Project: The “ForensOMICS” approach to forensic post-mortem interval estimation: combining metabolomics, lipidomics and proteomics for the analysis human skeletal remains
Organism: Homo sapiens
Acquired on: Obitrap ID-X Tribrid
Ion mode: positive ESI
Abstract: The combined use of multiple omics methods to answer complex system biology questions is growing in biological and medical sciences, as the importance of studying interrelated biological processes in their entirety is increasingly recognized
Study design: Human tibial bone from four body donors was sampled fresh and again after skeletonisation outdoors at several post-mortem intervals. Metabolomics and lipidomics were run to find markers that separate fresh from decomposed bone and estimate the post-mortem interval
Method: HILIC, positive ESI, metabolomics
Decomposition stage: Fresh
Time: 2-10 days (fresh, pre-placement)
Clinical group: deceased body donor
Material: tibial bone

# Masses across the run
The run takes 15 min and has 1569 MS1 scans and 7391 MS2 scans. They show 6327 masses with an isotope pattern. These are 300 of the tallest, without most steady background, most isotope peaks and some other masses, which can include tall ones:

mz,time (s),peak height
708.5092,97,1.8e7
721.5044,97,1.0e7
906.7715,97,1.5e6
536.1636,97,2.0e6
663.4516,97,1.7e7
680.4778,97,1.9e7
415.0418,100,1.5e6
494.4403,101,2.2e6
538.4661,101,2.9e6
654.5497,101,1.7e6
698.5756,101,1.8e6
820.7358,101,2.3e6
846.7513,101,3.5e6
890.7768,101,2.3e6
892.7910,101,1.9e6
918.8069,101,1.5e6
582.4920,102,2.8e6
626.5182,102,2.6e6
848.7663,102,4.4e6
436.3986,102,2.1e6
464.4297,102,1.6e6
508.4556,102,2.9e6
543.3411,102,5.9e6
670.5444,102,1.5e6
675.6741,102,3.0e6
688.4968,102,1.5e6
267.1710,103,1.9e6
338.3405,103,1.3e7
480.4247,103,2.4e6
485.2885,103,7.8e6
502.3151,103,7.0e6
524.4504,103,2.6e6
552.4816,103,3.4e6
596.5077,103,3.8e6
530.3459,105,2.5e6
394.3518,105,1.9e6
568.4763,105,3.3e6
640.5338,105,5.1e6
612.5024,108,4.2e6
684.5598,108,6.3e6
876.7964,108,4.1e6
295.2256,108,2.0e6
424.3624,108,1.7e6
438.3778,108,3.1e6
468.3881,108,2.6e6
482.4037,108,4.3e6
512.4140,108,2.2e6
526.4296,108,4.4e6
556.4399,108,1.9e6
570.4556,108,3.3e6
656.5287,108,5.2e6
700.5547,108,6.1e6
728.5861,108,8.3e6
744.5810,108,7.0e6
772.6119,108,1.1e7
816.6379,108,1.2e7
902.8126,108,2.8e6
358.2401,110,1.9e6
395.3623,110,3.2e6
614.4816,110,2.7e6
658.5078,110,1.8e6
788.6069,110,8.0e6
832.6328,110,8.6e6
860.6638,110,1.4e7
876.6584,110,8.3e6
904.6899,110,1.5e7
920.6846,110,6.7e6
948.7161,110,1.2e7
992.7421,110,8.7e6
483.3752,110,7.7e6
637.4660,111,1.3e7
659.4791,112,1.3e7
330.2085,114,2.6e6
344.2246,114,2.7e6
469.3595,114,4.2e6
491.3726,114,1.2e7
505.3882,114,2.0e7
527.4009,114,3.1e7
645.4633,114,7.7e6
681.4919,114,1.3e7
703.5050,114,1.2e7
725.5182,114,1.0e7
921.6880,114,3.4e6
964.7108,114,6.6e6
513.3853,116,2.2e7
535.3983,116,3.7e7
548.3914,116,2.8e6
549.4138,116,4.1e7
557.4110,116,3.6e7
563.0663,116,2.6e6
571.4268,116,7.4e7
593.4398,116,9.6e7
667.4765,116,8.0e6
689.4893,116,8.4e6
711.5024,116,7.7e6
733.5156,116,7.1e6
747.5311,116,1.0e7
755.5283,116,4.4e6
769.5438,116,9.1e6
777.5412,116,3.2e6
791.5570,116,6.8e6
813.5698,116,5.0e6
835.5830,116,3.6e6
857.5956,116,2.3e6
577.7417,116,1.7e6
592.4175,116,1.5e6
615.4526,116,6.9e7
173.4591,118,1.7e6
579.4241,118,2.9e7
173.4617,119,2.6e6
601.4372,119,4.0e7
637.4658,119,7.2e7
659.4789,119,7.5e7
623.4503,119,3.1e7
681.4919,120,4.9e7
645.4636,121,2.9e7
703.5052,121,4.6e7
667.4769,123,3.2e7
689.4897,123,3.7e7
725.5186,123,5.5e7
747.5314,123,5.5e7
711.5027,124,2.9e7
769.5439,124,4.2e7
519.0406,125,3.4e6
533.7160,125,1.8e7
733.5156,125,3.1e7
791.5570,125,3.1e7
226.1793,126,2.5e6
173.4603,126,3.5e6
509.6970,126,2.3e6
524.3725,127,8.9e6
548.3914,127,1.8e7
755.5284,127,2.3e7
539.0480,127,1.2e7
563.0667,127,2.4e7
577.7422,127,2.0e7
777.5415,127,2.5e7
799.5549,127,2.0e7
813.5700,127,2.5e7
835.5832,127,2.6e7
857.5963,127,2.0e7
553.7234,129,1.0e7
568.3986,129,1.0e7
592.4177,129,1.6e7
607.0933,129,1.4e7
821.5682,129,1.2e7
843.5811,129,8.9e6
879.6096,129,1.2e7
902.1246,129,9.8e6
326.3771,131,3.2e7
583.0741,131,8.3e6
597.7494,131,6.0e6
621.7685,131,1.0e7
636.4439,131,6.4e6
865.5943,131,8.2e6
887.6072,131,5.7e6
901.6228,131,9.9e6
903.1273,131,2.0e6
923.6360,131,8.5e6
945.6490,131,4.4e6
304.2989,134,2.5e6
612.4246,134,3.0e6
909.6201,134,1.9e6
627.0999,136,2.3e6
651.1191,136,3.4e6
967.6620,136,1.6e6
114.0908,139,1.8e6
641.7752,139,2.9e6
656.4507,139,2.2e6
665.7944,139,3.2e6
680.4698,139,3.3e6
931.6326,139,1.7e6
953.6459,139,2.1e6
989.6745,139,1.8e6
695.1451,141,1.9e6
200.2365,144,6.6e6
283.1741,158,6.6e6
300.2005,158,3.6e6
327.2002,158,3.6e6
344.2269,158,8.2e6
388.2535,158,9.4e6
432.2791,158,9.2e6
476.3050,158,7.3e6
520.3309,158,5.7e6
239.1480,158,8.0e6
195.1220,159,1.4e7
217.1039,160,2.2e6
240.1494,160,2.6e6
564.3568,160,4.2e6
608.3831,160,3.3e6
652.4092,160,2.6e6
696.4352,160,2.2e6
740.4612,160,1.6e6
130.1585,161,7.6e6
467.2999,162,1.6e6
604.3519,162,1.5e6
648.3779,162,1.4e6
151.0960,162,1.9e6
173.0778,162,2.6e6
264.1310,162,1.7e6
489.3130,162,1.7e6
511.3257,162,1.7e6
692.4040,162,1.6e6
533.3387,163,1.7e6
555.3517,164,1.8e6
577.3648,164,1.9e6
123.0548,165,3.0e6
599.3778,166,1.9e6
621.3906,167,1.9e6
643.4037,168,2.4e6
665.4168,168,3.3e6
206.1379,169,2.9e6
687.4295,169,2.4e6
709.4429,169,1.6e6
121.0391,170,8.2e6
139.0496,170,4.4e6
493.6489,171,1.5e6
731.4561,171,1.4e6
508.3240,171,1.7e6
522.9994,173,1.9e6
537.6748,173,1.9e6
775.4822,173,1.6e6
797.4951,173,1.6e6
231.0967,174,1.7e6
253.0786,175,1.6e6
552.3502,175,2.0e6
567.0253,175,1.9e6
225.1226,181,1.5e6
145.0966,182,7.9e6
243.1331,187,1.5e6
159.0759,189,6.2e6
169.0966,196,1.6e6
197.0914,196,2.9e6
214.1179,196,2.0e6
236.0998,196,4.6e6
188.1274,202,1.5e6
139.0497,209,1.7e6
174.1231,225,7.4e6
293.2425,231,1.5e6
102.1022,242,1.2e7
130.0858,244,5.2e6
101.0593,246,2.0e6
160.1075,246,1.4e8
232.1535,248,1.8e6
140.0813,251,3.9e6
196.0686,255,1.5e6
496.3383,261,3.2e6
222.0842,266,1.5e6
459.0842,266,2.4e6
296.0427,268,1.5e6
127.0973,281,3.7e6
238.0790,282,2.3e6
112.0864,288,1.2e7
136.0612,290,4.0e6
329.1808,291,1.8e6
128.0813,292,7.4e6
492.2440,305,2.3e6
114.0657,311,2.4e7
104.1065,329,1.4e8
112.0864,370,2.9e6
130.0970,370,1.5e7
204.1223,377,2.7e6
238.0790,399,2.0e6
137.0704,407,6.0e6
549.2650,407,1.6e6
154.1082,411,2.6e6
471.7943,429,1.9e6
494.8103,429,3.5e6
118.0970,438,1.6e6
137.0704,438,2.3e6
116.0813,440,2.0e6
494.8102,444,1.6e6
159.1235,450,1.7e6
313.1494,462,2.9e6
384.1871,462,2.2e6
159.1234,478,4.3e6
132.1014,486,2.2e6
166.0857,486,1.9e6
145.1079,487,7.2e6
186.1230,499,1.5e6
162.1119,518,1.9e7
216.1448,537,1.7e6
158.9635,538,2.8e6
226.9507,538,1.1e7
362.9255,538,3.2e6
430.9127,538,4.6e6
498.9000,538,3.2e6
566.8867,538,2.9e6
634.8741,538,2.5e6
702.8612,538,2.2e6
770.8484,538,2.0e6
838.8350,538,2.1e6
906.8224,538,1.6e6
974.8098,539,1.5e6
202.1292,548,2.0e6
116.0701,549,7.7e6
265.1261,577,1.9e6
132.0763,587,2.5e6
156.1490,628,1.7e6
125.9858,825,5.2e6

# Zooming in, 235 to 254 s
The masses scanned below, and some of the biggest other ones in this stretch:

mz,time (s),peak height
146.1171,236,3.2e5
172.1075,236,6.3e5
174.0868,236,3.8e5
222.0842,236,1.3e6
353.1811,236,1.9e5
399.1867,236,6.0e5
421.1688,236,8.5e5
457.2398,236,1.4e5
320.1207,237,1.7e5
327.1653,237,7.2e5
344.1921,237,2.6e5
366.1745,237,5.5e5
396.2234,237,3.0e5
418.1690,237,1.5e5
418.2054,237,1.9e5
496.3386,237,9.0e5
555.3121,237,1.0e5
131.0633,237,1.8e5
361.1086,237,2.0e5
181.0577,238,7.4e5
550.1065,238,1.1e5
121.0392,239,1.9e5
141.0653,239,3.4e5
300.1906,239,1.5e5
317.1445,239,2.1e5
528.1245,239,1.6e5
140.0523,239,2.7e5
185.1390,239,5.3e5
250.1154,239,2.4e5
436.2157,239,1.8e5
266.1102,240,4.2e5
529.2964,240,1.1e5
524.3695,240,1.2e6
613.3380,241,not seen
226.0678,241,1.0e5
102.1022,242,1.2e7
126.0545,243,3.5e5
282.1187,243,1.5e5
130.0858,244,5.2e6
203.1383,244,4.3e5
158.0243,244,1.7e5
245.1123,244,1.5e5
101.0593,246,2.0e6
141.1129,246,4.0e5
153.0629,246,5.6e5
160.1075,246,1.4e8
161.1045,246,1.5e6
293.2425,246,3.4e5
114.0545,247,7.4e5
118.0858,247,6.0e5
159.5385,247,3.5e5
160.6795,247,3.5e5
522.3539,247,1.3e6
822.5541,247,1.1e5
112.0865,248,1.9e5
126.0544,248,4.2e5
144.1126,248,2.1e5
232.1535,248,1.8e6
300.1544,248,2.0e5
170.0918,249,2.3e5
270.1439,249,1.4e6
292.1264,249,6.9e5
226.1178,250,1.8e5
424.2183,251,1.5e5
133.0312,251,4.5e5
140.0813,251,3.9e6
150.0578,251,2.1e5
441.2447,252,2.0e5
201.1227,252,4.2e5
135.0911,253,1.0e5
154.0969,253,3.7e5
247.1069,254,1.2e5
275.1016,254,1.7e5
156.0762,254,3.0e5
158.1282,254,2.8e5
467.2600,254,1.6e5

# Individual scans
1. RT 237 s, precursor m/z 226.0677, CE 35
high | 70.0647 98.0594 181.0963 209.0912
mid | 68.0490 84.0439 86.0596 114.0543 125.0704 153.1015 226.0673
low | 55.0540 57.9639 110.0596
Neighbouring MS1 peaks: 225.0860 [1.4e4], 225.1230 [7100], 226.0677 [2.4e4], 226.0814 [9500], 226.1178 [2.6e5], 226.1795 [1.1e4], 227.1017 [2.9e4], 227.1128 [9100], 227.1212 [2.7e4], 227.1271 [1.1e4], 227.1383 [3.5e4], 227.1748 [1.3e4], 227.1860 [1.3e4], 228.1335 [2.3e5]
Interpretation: No confident match or formula. The spectrum may be mixed.

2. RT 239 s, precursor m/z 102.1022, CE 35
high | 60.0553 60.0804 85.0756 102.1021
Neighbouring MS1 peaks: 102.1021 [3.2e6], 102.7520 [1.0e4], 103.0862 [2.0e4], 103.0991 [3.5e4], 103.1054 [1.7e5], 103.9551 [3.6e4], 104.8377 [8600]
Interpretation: Mass differences fit NH3 to 85.0756, C3H6 to 60.0553. Fragment formulas: 85.0756 C4H9N2+, 60.0804 C3H10N+. Tentatively 2-propylguanidine, CCCN=C(N)N (C4H11N3, [M+H]+). (p = 0.53). Likely class: Organonitrogen compounds.
Ranked candidates for C4H11N3 [M+H]+: 2-propylguanidine, CCCN=C(N)N 53%; something else 47%

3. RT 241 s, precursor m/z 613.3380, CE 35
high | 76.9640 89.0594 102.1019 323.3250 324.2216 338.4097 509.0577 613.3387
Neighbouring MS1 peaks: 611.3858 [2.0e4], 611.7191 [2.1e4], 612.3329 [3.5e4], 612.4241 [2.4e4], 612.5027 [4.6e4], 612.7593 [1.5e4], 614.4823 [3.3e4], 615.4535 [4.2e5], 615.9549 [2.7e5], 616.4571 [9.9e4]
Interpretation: Ion formula probably C26H54NaO14+. This scan alone may not settle the call.

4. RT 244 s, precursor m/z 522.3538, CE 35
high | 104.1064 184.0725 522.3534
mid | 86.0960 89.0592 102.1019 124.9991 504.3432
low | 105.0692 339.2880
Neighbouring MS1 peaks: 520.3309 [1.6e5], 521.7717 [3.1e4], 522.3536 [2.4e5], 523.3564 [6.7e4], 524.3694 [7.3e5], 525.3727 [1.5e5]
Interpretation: Peaks explained: 504.3432 C26H51NO6P+, 184.0725 C5H15NO4P+, 104.1064 C5H14NO+, 86.0960 C5H12N+. LPC 18:1, C26H52NO7P, [M+H]+; lysophosphatidylcholine by its class-specific fragments.

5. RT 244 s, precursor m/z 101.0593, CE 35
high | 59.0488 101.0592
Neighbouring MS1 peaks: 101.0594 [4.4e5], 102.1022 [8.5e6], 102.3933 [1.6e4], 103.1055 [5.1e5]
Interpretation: Mass differences fit C2H2O to 59.0488. Likely formula C5H8O2 ([M+H]+, ion C5H9O2+). (p = 0.78).
Ranked candidates for C5H8O2 [M+H]+: CCC(=O)C(C)=O 18%; Allyl acetate, C=CCOC(C)=O 6%; but-1-en-2-yl formate, C=C(CC)OC=O 4%; something else 72%

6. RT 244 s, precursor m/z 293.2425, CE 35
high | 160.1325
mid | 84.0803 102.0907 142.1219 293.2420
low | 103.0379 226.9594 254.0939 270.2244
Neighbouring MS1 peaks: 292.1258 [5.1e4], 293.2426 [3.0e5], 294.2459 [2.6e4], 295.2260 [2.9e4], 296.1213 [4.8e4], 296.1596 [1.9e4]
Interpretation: Peaks explained: 160.1325 C8H18NO2+, 142.1219 C8H16NO+, 84.0803 C5H10N+. C14H32N2O4, seen as [M+H]+; assigned to Edetol, CC(O)CN(CCN(CC(C)O)CC(C)O)CC(C)O. (p = 0.93). Likely class: Organonitrogen compounds.
Ranked candidates for C14H32N2O4 [M+H]+: Edetol, CC(O)CN(CCN(CC(C)O)CC(C)O)CC(C)O 93%; something else 7%

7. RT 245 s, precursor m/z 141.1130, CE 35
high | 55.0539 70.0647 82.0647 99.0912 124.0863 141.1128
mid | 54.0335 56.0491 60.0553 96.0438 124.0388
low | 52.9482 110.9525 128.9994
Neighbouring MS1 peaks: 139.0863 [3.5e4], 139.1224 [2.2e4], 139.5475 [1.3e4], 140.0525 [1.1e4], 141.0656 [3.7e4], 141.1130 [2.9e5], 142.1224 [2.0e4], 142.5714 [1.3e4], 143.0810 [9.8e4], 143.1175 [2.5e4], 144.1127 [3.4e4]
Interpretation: Mass differences fit NH3 to 124.0863. Assigned ions: 99.0912 C5H11N2+, 82.0647 C5H8N+. Tentatively 2-(4-cyanobutyl)guanidine, N#CCCCCN=C(N)N (C6H12N4, [M+H]+). (p = 0.66).
Ranked candidates for C6H12N4 [M+H]+: 2-(4-cyanobutyl)guanidine, N#CCCCCN=C(N)N 66%; something else 34%

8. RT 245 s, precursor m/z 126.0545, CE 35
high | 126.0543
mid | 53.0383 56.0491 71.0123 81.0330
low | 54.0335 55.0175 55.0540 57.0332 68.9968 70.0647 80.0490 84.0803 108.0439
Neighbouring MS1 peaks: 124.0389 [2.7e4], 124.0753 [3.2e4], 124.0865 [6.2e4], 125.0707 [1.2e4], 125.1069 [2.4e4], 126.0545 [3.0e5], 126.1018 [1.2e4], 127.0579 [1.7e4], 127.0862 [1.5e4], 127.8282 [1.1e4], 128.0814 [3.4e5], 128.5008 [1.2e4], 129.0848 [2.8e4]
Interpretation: Fragments: 81.0330 C5H5O+, 71.0123 C3H3O2+, 56.0491 C3H6N+, 53.0383 C4H5+. Likely formula C6H7NO2 ([M+H]+, ion C6H8NO2+). (p = 0.97).
Ranked candidates for C6H7NO2 [M+H]+: 2-methyl-4H-1,4-oxazepin-5-one, CC1=CNC(=O)C=CO1 6%; Cc1occc(=O)c1N (in silico) 4%; Cc1c(N)occc1=O (in silico) 3%; something else 87%

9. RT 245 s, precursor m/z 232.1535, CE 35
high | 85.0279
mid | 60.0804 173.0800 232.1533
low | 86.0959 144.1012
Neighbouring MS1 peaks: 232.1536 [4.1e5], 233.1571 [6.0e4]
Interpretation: Neutral losses: C3H9N (trimethylamine) to 173.0800, C4H8O2 (C4H8O2) to 144.1012. Characteristic ions: 85.0279 acylcarnitine marker, 60.0804 protonated trimethylamine. CAR 4:0, C11H22NO4, [M]+ (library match). Class: acylcarnitine.

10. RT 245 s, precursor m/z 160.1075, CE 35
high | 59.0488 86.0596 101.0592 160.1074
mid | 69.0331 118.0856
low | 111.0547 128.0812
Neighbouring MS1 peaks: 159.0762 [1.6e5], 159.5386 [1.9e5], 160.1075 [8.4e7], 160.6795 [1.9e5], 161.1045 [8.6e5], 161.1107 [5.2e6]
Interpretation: Fragment formulas: 101.0592 C5H9O2+, 86.0596 C4H8NO+, 69.0331 C4H5O+, 59.0488 C3H7O+. Likely formula C6H13N3O2 ([M+H]+, ion C6H14N3O2+). (p = 1.00). Likely class: Carboxylic acids and derivatives.
Ranked candidates for C6H13N3O2 [M+H]+: Guanidinobutyric acid methyl ester, COC(=O)CCCNC(=N)N 49%; something else 51%

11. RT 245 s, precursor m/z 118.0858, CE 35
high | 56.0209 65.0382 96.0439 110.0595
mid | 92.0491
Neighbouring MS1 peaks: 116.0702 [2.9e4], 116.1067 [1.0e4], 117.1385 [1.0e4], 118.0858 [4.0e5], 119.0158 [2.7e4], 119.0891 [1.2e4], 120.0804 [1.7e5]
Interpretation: The ion is C5H12NO2+. Much of the strong signal is not assigned to this ion.

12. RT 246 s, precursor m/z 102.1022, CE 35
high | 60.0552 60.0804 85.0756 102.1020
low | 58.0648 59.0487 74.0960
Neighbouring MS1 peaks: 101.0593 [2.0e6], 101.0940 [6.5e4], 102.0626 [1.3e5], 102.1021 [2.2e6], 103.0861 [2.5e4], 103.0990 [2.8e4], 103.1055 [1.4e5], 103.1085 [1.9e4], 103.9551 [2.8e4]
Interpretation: Peaks explained: 85.0756 C4H9N2+, 60.0804 C3H10N+. The ion is C4H12N3+. (p = 1.00) Likely class: Organonitrogen compounds.

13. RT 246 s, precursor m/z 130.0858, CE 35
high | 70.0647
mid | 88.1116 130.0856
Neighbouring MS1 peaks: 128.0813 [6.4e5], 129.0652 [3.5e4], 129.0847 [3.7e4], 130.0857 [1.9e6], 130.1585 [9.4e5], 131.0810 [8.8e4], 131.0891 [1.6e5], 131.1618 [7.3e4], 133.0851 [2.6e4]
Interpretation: Likely formula C6H11NO2 ([M+H]+, ion C6H12NO2+). (p = 1.00).
Ranked candidates for C6H11NO2 [M+H]+: Methyl D-prolinate, COC(=O)C1CCCN1 34%; O=C(O)CC1CCCN1 12%; something else 54%

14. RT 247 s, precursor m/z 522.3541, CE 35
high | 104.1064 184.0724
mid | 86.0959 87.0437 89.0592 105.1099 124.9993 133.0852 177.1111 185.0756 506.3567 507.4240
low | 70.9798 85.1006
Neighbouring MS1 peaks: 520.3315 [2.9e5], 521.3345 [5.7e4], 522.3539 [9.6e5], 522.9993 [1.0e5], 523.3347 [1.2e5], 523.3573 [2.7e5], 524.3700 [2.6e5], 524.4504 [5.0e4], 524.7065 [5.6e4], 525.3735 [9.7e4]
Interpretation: Peaks explained: 184.0724 C5H15NO4P+, 104.1064 C5H14NO+, 86.0959 C5H12N+. Level 3: LPC 18:1 | C26H52NO7P | [M+H]+.

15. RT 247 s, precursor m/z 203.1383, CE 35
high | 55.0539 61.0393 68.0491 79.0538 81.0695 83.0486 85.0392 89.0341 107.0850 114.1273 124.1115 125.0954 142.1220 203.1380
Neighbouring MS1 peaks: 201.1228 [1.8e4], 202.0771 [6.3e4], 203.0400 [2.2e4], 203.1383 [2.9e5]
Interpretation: Fragments: 142.1220 C8H16NO+, 85.0392 C3H5N2O+, 83.0486 C5H7O+. Likely formula C9H18N2O3 ([M+H]+, ion C9H19N2O3+). (p = 0.88)

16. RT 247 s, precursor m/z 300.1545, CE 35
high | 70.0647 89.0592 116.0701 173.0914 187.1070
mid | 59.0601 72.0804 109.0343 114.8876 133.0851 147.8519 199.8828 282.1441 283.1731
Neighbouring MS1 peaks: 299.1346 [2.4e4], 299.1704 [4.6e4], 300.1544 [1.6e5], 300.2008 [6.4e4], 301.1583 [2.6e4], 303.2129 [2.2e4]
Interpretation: Fragment formulas: 187.1070 C8H15N2O3+, 70.0647 C4H8N+. Likely formula C13H21N3O5 ([M+H]+, ion C13H22N3O5+). (p = 0.95). Likely class: Carboxylic acids and derivatives.
Ranked candidates for C13H21N3O5 [M+H]+: CC(C)C(NC=O)C(=O)NCC(=O)N1CCCC1C(=O)O (in silico) 17%; something else 83%

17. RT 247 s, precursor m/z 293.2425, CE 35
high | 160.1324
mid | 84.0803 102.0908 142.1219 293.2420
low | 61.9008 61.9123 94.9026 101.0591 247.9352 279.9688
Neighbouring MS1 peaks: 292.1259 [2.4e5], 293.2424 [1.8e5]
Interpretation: Assigned product ions: 160.1324 C8H18NO2+, 142.1219 C8H16NO+, 102.0908 C5H12NO+, 84.0803 C5H10N+. C14H32N2O4, seen as [M+H]+; assigned to Edetol, CC(O)CN(CCN(CC(C)O)CC(C)O)CC(C)O. (p = 0.92). Likely class: Organonitrogen compounds.
Ranked candidates for C14H32N2O4 [M+H]+: Edetol, CC(O)CN(CCN(CC(C)O)CC(C)O)CC(C)O 92%; something else 8%

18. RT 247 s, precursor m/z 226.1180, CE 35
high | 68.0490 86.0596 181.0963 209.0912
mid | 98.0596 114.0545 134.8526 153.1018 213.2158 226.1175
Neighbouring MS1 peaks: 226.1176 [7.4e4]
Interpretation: Fragment formulas: 209.0912 C10H13N2O3+, 181.0963 C9H13N2O2+, 86.0596 C4H8NO+. Likely formula C10H15N3O3 ([M+H]+, ion C10H16N3O3+). (p = 0.75) Likely class: Carboxylic acids and derivatives.

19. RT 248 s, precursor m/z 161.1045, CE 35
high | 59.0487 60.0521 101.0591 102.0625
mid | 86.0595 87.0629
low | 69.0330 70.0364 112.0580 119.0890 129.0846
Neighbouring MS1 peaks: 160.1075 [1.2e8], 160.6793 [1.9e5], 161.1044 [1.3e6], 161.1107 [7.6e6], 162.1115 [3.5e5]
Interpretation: No annotation. The spectrum may be mixed.

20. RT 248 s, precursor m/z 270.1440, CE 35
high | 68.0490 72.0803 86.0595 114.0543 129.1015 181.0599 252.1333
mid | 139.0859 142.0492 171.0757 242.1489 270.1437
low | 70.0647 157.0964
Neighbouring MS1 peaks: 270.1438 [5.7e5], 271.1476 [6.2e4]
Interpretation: Peaks explained: 252.1333 C12H18N3O3+, 181.0599 C8H9N2O3+, 114.0543 C5H8NO2+, 86.0595 C4H8NO+, 72.0803 C4H10N+, 68.0490 C4H6N+. Likely formula C12H19N3O4 ([M+H]+, ion C12H20N3O4+). (p = 0.98) Likely class: Carboxylic acids and derivatives.

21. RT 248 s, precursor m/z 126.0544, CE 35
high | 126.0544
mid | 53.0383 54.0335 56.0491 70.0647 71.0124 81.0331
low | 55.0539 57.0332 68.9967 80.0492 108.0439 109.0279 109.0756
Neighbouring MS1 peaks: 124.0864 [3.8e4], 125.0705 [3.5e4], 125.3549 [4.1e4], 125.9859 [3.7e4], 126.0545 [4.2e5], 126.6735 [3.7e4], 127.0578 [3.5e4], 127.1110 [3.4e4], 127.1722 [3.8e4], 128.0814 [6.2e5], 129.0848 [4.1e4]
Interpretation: Assigned ions: 71.0124 C3H3O2+, 53.0383 C4H5+. Likely formula C6H7NO2 ([M+H]+, ion C6H8NO2+). (p = 0.99).
Ranked candidates for C6H7NO2 [M+H]+: 2-methyl-4H-1,4-oxazepin-5-one, CC1=CNC(=O)C=CO1 6%; Cc1occc(=O)c1N (in silico) 4%; Cc1c(N)occc1=O (in silico) 3%; something else 87%

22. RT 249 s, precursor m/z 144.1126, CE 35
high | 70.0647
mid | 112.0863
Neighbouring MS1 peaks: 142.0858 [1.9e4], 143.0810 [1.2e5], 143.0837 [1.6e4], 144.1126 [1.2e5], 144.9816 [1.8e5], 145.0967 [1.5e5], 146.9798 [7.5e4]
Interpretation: Likely formula C6H13N3O ([M+H]+, ion C6H14N3O+). (p = 0.86).
Ranked candidates for C6H13N3O [M+H]+: 2-methoxypyrrolidine-1-carboximidamide, COC1CCCN1C(=N)N 46%; something else 54%

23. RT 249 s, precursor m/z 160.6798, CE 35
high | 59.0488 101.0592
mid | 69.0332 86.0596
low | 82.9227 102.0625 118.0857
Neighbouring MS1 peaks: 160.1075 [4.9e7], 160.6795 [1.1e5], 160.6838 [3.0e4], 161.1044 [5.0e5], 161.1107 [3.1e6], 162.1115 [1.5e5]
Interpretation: Unknown. The spectrum may be mixed.

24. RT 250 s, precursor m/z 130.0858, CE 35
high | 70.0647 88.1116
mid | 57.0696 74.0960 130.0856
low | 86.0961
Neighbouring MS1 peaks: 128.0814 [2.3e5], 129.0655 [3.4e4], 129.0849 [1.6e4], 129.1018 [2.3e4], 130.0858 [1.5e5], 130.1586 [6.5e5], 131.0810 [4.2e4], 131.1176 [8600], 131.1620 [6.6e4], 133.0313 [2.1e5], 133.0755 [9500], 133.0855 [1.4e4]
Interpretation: Peaks explained: 74.0960 C4H12N+, 70.0647 C4H8N+, 57.0696 C4H9+. Likely formula C6H11NO2 ([M+H]+, ion C6H12NO2+). (p = 0.94)

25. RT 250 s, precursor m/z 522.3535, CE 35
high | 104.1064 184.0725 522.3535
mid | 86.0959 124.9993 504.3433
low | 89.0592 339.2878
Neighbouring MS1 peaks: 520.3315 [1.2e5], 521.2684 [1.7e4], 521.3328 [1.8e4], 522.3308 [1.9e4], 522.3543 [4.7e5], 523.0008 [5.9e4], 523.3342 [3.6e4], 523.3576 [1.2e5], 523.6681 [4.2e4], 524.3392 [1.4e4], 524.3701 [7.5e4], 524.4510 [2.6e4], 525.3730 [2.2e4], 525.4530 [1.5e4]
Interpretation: Peaks explained: 184.0725 C5H15NO4P+, 104.1064 C5H14NO+, 86.0959 C5H12N+. [M+H]+ of LPC 18:1, C26H52NO7P (rule-based lipid annotation).

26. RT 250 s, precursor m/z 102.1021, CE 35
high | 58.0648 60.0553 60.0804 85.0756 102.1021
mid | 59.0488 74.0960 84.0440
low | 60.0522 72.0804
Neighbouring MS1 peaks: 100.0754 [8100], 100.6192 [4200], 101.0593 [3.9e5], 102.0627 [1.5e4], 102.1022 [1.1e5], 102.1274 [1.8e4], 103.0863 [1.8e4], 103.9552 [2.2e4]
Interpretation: Assigned ions: 85.0756 C4H9N2+, 60.0804 C3H10N+, 58.0648 C3H8N+. Likely formula C4H11N3 ([M+H]+, ion C4H12N3+). (p = 0.99). Likely class: Organonitrogen compounds.
Ranked candidates for C4H11N3 [M+H]+: 2-propylguanidine, CCCN=C(N)N 29%; something else 71%

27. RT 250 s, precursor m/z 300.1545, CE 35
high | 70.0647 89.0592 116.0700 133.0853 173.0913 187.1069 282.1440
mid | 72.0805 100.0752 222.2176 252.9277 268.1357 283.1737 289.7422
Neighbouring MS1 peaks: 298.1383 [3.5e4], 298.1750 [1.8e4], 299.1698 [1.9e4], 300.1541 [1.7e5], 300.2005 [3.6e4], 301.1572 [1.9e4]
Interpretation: Fragments: 282.1440 C13H20N3O4+, 173.0913 C7H13N2O3+, 116.0700 C5H10NO2+, 70.0647 C4H8N+. Likely formula C13H21N3O5 ([M+H]+, ion C13H22N3O5+). (p = 0.98). Likely class: Carboxylic acids and derivatives.
Ranked candidates for C13H21N3O5 [M+H]+: CC(C)C(NC=O)C(=O)NCC(=O)N1CCCC1C(=O)O (in silico) 17%; something else 83%

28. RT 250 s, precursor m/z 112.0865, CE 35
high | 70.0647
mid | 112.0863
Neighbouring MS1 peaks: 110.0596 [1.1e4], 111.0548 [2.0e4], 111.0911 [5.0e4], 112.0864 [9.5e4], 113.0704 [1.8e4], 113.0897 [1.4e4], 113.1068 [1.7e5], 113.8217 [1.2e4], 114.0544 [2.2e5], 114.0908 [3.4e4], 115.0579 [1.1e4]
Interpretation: Likely formula C5H9N3 ([M+H]+, ion C5H10N3+). (p = 0.87).
Ranked candidates for C5H9N3 [M+H]+: 2,5-dihydropyrrole-1-carboximidamide, N=C(N)N1CC=CC1 30%; pyrrolidin-2-ylcyanamide, N#CNC1CCCN1 17%; something else 53%

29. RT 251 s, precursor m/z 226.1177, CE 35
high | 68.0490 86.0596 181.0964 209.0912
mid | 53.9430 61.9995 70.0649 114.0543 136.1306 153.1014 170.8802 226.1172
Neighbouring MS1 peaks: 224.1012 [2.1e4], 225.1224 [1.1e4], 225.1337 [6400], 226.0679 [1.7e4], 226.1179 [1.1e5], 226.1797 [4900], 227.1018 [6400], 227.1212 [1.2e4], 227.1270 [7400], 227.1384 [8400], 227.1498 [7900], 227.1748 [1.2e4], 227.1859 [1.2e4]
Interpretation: Fragments: 209.0912 C10H13N2O3+, 181.0964 C9H13N2O2+, 86.0596 C4H8NO+. Likely formula C10H15N3O3 ([M+H]+, ion C10H16N3O3+). (p = 0.75) Likely class: Carboxylic acids and derivatives.

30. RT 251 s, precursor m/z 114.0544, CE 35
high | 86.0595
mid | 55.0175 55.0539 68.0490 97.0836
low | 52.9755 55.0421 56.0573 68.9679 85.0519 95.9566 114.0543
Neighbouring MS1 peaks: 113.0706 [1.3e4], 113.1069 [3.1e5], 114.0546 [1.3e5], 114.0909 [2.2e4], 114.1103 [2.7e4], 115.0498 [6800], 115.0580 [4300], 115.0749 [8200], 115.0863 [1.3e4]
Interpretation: Peaks explained: 86.0595 C4H8NO+, 68.0490 C4H6N+, 55.0175 C3H3O+. The ion is C5H8NO2+. (p = 1.00).
Ranked candidates: 5-aminolevulinic acid, NCC(=O)CCC(=O)O as [M+H-H2O]+ 13%; N=C1CCCC(=O)O1 as [M+H]+ (in silico) 8%; Glutarimide, O=C1CCCC(=O)N1 as [M+H]+ 7%; something else 72%

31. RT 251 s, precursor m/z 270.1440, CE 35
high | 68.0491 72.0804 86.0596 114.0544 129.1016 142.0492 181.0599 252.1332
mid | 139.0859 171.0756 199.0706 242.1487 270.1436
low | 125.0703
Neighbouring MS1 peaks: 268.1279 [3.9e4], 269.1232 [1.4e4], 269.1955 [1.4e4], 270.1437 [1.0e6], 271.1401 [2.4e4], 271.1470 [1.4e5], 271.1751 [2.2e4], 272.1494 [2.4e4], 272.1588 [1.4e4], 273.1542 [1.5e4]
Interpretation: Fragments: 252.1332 C12H18N3O3+, 114.0544 C5H8NO2+, 72.0804 C4H10N+. Likely formula C12H19N3O4 ([M+H]+, ion C12H20N3O4+). (p = 0.98) Likely class: Carboxylic acids and derivatives.

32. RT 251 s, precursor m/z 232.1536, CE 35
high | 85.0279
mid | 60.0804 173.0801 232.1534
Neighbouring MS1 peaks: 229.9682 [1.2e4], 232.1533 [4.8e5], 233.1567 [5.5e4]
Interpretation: Fragments: 173.0801 C8H13O4+, 85.0279 C4H5O2+, 60.0804 C3H10N+. The ion is C11H22NO4+. (p = 1.00) Likely class: Fatty Acyls.

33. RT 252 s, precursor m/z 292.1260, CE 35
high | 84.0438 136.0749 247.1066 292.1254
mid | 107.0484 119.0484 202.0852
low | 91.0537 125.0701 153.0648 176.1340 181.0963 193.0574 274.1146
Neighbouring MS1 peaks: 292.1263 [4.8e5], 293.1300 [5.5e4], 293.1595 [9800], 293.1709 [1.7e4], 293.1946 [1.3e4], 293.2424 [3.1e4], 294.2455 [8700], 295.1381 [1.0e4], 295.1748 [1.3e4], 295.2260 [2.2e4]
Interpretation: Comes out with scan 20, and the two masses fit one molecule, C12H19N3O4, as [M+H]+ there and [M+Na]+ here. The ion is then C12H19N3NaO4+.

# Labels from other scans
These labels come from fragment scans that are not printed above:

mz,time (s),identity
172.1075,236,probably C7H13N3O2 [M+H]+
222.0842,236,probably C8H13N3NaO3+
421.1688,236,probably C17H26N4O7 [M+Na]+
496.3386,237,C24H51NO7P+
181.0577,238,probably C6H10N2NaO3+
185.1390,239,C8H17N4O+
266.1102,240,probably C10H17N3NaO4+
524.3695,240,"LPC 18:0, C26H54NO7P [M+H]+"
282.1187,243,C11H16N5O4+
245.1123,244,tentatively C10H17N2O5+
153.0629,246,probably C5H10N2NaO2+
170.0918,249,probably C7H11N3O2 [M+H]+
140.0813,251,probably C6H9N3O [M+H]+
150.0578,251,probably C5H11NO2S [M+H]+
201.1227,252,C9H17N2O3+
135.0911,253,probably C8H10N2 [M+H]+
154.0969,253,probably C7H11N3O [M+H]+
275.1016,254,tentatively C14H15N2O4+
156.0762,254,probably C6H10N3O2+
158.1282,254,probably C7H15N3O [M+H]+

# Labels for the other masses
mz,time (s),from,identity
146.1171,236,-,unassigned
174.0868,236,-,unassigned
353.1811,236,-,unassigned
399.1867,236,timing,probably [M+H]+ of the molecule that gives 421.1688 (C17H26N4O7)
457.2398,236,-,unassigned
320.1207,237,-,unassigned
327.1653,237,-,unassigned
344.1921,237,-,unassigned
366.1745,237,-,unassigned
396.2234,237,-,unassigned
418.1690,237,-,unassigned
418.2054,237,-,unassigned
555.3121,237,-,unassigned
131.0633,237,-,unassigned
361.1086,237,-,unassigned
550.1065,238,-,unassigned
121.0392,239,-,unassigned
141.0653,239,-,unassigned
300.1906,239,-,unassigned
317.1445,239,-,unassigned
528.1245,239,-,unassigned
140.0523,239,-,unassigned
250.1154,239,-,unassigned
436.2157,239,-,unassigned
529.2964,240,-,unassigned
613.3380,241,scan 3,"tentatively C26H54NaO14+ (not in the survey scan, so doubtful)"
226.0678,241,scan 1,unassigned
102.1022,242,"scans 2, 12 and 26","tentatively 2-propylguanidine, C4H11N3 [M+H]+"
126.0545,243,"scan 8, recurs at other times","probably C6H7NO2 [M+H]+ (perhaps background, or a peak's tail)"
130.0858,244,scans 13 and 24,probably C6H11NO2 [M+H]+
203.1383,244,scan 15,probably C9H18N2O3 [M+H]+
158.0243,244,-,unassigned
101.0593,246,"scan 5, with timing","C5H9O2+, probably an in-source fragment of the molecule that gives 160.1075 (C6H13N3O2)"
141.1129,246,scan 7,"tentatively 2-(4-cyanobutyl)guanidine, C6H12N4 [M+H]+"
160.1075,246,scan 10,probably C6H13N3O2 [M+H]+
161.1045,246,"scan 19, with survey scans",probably an isotope peak of 160.1075
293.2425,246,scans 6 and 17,"Edetol, C14H32N2O4 [M+H]+, usually a lab contaminant"
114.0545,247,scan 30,C5H8NO2+
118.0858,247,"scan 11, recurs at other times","probably C5H12NO2+ (the spectrum may be mixed) (perhaps background, or a peak's tail)"
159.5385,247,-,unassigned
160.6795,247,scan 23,unassigned
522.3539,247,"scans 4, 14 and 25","LPC 18:1, C26H52NO7P [M+H]+"
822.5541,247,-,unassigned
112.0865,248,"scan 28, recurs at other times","probably C5H9N3 [M+H]+ (perhaps background, or a peak's tail)"
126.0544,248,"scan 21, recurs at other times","probably C6H7NO2 [M+H]+ (perhaps background, or a peak's tail)"
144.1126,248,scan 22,probably C6H13N3O [M+H]+
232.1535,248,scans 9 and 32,"putatively CAR 4:0, C11H22NO4 [M]+"
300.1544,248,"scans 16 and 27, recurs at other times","probably C13H21N3O5 [M+H]+ (perhaps background, or a peak's tail)"
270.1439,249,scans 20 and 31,probably C12H19N3O4 [M+H]+
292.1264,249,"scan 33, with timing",probably [M+Na]+ of the molecule that gives 270.1439 (C12H19N3O4)
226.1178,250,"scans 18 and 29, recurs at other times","probably C10H15N3O3 [M+H]+ (perhaps background, or a peak's tail)"
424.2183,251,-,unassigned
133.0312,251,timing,probably [M+H-NH3]+ of the molecule that gives 150.0578 (C5H11NO2S)
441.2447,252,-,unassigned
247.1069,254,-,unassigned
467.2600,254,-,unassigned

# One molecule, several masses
- At 236 s, 2 masses probably come from one molecule, C17H26N4O7: 421.1688 [M+Na]+ and 399.1867 [M+H]+.
- At 246 s, 2 masses probably come from one molecule, C6H13N3O2: 160.1075 [M+H]+ and 101.0593 fragment.
- At 249 s, 2 masses probably come from one molecule, C12H19N3O4: 270.1439 [M+H]+ and 292.1264 [M+Na]+.
- At 251 s, 2 masses probably come from one molecule, C5H11NO2S: 150.0578 [M+H]+ and 133.0312 [M+H-NH3]+.